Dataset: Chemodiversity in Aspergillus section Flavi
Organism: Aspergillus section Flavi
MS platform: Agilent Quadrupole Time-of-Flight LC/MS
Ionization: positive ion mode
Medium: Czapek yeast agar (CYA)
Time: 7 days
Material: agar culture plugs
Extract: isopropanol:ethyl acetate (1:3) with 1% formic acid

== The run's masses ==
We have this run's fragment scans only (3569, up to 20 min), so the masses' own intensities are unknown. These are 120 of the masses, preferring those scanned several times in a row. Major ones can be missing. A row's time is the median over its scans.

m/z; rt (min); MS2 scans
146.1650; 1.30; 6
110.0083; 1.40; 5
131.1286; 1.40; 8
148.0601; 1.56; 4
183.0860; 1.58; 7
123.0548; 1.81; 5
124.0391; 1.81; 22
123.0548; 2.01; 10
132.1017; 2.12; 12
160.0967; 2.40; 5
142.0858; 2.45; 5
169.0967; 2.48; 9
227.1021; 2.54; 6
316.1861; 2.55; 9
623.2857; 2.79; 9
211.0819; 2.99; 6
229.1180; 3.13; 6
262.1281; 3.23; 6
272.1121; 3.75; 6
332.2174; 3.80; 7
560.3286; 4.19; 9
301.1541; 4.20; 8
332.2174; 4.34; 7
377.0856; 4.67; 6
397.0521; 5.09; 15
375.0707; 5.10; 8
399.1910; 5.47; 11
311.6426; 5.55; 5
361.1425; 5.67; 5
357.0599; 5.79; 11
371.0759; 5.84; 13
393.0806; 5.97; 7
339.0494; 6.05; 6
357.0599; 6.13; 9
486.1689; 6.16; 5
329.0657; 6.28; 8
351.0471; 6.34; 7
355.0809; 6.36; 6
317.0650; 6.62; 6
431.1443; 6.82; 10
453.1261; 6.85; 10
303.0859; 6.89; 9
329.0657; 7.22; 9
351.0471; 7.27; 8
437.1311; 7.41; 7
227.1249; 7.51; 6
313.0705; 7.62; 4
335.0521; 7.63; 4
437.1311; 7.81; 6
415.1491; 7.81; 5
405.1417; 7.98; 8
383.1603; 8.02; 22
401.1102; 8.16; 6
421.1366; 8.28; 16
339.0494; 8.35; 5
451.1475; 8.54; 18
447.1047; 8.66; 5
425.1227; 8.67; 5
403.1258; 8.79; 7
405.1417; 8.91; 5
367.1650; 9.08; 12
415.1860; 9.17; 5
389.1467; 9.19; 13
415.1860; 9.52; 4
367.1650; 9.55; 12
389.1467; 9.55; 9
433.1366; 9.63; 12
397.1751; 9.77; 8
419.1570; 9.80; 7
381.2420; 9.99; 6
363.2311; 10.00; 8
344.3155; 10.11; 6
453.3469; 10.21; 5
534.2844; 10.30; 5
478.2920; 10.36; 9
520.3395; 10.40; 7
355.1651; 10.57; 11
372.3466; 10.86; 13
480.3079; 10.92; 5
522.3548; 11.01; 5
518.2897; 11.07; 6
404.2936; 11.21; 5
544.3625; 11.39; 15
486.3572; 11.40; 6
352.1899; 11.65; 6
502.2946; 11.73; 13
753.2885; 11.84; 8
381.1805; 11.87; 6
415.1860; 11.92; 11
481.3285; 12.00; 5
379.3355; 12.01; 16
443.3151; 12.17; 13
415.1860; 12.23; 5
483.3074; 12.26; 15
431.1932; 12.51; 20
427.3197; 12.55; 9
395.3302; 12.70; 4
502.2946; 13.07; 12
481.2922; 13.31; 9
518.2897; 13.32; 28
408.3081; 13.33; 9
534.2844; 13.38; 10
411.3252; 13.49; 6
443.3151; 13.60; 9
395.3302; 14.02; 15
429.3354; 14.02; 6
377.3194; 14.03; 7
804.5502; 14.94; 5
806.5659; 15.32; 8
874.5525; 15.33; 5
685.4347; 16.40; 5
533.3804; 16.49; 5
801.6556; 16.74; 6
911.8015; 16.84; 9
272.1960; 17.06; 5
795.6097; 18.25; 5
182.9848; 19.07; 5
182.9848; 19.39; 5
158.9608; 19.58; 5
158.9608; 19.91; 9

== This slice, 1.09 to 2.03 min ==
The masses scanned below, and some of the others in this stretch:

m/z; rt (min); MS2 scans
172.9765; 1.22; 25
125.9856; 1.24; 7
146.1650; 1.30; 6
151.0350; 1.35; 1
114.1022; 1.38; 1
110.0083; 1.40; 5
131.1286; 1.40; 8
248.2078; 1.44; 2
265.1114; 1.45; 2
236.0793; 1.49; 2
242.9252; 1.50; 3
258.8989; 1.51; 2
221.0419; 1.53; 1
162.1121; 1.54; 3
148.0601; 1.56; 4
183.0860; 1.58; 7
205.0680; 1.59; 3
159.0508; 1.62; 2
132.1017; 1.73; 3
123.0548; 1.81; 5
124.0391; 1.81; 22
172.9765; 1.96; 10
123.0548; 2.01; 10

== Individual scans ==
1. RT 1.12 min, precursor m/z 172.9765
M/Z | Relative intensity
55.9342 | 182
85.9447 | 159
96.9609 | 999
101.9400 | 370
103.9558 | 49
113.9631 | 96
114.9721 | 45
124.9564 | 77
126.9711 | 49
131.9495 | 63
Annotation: Reads as inorganic or metal-containing ion.

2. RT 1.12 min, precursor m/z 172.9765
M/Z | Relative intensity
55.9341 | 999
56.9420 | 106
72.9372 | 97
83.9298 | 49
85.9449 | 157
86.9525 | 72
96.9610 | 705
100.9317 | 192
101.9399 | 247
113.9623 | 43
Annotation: Reads as inorganic or metal-containing ion.

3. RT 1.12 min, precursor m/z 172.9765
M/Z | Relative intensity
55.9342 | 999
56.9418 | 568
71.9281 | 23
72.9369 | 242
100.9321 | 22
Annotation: Reads as inorganic or metal-containing ion.

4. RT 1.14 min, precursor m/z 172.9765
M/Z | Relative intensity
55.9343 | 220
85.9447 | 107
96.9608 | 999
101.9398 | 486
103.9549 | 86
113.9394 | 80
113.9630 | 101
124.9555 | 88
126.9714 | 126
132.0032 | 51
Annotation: Reads as inorganic or metal-containing ion.

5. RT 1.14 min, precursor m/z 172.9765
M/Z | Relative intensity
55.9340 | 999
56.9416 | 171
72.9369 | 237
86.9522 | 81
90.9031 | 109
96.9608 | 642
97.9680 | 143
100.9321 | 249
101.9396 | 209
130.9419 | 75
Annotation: Reads as inorganic or metal-containing ion.

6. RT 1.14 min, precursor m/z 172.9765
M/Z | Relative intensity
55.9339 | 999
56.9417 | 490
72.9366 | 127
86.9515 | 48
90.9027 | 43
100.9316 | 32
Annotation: Reads as inorganic or metal-containing ion.

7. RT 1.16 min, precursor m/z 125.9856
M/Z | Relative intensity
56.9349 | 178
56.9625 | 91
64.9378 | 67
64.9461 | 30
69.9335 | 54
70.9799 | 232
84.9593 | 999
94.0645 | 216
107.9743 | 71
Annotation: Reads as inorganic or metal-containing ion.

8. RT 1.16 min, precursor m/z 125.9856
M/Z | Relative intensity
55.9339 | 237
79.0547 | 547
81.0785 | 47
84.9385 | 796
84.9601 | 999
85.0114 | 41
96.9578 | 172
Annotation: Reads as inorganic or metal-containing ion.

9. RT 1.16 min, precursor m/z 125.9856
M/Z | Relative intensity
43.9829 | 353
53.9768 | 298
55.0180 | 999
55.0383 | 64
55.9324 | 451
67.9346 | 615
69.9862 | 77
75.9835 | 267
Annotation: Reads as inorganic or metal-containing ion.

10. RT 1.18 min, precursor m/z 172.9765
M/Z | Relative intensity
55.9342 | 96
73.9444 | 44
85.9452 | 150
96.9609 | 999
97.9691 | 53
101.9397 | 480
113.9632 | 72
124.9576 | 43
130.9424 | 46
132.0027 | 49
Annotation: Reads as inorganic or metal-containing ion.

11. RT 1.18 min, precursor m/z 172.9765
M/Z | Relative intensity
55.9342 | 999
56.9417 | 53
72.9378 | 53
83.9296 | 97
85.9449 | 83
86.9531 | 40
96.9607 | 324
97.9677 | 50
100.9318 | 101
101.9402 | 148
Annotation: Reads as inorganic or metal-containing ion.

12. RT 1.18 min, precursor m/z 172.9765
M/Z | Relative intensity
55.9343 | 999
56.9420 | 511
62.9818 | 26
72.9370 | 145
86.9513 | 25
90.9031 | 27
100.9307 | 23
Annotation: Reads as inorganic or metal-containing ion.

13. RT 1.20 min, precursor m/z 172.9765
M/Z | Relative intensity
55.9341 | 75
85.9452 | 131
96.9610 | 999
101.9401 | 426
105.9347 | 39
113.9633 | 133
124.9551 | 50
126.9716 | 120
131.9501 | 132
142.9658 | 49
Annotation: Reads as inorganic or metal-containing ion.

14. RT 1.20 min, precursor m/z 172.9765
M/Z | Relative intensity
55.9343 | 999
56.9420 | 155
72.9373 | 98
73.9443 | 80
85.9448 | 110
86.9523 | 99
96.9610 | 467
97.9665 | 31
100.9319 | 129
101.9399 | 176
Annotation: Reads as inorganic or metal-containing ion.

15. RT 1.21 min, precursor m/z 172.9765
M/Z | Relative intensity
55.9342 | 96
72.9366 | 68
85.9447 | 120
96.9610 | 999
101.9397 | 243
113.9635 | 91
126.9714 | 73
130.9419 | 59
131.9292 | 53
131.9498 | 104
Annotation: Reads as inorganic or metal-containing ion.

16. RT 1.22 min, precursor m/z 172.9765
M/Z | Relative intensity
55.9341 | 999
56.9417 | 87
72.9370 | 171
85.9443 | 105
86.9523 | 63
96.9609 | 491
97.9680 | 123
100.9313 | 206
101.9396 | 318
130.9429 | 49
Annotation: Reads as inorganic or metal-containing ion.

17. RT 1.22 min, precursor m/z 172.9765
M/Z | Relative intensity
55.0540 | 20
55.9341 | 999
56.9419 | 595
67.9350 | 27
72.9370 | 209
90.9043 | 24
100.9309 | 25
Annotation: Reads as inorganic or metal-containing ion.

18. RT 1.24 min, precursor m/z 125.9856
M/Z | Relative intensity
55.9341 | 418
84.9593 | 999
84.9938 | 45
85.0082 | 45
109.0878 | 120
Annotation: Reads as inorganic or metal-containing ion.

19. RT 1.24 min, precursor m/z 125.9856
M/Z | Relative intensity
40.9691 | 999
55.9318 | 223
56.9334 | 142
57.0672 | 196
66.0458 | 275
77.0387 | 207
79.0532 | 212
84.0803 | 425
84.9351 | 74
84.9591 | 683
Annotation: Reads as inorganic or metal-containing ion.

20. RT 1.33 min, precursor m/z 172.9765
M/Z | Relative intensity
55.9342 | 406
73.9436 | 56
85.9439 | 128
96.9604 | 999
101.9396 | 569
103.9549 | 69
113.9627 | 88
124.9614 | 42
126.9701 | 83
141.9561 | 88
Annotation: Reads as inorganic or metal-containing ion.

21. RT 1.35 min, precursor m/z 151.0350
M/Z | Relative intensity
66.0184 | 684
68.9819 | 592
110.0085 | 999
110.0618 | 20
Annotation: Tentative composition C3H7N2O5+. This ion alone may not settle the call.
Assigned peaks: 110.0085: CH4NO5+ loss of C2H3N

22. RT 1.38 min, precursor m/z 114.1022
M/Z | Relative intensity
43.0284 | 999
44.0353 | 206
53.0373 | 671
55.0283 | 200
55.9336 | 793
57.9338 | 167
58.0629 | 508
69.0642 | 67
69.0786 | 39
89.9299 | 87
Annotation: Tentative composition C5H12N3+.

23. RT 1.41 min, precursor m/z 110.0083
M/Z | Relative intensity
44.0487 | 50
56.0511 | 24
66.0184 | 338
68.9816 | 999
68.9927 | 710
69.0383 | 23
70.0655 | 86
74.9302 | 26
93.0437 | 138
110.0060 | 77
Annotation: Tentative composition CH4NO5+. Much of the strong signal is not assigned to this ion.

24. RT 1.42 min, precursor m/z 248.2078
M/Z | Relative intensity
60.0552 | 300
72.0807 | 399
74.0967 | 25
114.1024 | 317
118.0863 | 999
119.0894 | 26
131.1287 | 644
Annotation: Tentative formulas, best first: C10H26N5O2+, score 0.69. The first would be C10H25N5O2 as [M+H]+. If C10H26N5O2+: fragments: 131.1287 C5H15N4+, 118.0863 C5H12NO2+, 114.1024 C5H12N3+, 72.0807 C4H10N+. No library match.

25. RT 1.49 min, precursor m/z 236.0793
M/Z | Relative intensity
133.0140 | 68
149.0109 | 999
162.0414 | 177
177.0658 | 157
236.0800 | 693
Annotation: Tentative composition C8H15ClN3O3+. This ion alone may not settle the call.
Assigned peaks: 236.0800: C8H15ClN3O3+ precursor | 149.0109: C4H6ClN2O2+ loss of C4H9NO

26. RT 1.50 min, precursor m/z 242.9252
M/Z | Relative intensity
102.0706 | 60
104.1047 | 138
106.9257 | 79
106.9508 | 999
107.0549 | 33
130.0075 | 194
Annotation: Reads as inorganic or metal-containing ion. A better scan would help confirm this.

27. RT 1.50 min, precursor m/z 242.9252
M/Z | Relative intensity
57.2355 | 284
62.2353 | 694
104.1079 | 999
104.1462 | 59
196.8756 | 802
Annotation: Reads as inorganic or metal-containing ion. A better scan would help confirm this.

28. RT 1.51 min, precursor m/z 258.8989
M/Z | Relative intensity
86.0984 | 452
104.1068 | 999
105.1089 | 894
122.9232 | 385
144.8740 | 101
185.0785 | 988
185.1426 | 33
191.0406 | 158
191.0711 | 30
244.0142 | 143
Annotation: Reads as salt cluster ion (C3H3O6Na2K2+). A better scan would help confirm this.

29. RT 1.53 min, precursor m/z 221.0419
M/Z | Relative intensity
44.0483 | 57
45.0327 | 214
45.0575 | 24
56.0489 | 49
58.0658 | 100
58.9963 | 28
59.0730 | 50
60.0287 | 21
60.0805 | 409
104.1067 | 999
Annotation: Composition C6H14KO6+; not identified further. This ion alone may not settle the call. Much of the strong signal is not assigned to this ion.

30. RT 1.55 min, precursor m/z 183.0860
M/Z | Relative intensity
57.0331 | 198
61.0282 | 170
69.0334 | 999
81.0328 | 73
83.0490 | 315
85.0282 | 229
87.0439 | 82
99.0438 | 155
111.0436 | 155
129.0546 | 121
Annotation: Tentative: Mannitol (C6H14O6, [M+H]+), OCC(O)C(O)C(O)C(O)CO, or a close isomer.
Assigned peaks: 129.0546: C6H9O3+ loss of 3 H2O | 111.0436: C6H7O2+ | 99.0438: C5H7O2+ | 87.0439: C4H7O2+ | 85.0282: C4H5O2+ | 83.0490: C5H7O+ | 81.0328: C5H5O+ | 69.0334: C4H5O+ | 61.0282: C2H5O2+ loss of C4H10O4 | 57.0331: C3H5O+

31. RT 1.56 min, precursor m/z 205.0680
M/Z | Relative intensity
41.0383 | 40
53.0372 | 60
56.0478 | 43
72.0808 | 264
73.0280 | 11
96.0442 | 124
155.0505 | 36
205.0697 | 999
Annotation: Comes out with scan 30, and together they fit one molecule, C6H14O6, as [M+H]+ there and [M+Na]+ here. Going by this scan only: Fragments with one fitting formula: 96.0442 C5H6NO+, 41.0383 C3H5+. No formula scored well. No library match.

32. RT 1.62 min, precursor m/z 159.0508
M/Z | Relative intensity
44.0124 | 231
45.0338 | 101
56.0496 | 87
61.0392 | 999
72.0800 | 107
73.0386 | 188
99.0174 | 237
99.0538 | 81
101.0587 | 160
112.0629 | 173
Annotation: Tentatively Allantoin, NC(=O)NC1N=C(O)N=C1O (C4H6N4O3, [M+H]+). Likely class: Azoles.
Assigned peaks: 73.0386: C2H5N2O+ loss of C2H2N2O2 | 56.0496: C3H6N+ loss of CHN3O3 | 45.0338: C2H5O+ loss of C2H2N4O2 | 44.0124: CH2NO+ loss of C3H5N3O2
Possible structures for C4H6N4O3 [M+H]+ (probability): 0.70 Allantoin, NC(=O)NC1N=C(O)N=C1O | 0.06 5-diazenyl-6-hydroxy-1,3-diazinane-2,4-dione, N=NC1C(=O)NC(=O)NC1O | 0.06 (5-hydroxy-2-oxo-1H-imidazol-3-yl)urea, NC(=O)Nn1cc(O)[nH]c1=O | 0.18 none of these

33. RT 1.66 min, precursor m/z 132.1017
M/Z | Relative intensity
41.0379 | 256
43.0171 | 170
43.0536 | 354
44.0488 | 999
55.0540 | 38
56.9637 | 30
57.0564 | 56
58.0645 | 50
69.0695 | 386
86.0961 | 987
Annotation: [M+H]+ of C6H13NO2; a weak lead is Isoleucine, CCC(C)C(N)C(=O)O or something close to it. Likely class: Carboxylic acids and derivatives.
Assigned peaks: 86.0961: C5H12N+ loss of CH2O2 | 69.0695: C5H9+ loss of CH5NO2 | 58.0645: C3H8N+ loss of C3H6O2 | 44.0488: C2H6N+ loss of C4H8O2 | 43.0536: C3H7+ loss of C3H7NO2 | 43.0171: C2H3O+ loss of C4H11NO | 41.0379: C3H5+ loss of C3H9NO2

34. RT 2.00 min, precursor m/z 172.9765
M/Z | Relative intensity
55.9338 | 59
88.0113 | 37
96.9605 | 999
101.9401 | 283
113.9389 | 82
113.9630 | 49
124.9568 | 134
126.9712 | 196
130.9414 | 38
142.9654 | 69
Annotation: Reads as inorganic or metal-containing ion.

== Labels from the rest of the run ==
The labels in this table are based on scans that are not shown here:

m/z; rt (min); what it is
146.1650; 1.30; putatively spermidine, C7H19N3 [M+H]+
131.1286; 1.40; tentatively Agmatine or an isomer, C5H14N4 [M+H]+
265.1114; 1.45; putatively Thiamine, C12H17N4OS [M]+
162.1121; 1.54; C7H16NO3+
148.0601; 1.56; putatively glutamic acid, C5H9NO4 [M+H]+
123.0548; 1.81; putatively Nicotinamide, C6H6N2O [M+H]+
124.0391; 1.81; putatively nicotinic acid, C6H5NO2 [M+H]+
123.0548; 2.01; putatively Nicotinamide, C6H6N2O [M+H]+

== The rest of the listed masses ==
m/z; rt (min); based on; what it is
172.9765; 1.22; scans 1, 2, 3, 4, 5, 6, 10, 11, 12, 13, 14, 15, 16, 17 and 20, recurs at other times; probably an inorganic or metal-containing ion (perhaps background, or a peak's tail)
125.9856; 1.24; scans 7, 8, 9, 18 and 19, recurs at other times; probably an inorganic or metal-containing ion (perhaps background, or a peak's tail)
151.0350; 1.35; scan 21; tentatively C3H7N2O5+
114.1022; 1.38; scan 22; tentatively C5H12N3+
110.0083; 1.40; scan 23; tentatively CH4NO5+ (the spectrum may be mixed)
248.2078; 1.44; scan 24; unknown
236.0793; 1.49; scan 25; tentatively C8H15ClN3O3+
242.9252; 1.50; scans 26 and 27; probably an inorganic or metal-containing ion
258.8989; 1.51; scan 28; probably a salt cluster ion
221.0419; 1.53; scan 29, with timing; probably [M+K]+ of the molecule that gives 183.0860 (tentatively Mannitol or an isomer)
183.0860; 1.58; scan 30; tentatively Mannitol or an isomer, C6H14O6 [M+H]+
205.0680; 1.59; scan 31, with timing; probably [M+Na]+ of the molecule that gives 183.0860 (tentatively Mannitol or an isomer)
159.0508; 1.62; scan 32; tentatively Allantoin, C4H6N4O3 [M+H]+
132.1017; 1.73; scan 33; tentatively Isoleucine or an isomer, C6H13NO2 [M+H]+
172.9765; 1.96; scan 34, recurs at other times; probably an inorganic or metal-containing ion (perhaps background, or a peak's tail)

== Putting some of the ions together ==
- At 1.58 min, 3 masses probably come from one molecule, tentatively Mannitol or an isomer (C6H14O6): 183.0860 [M+H]+, 205.0680 [M+Na]+ and 221.0419 [M+K]+.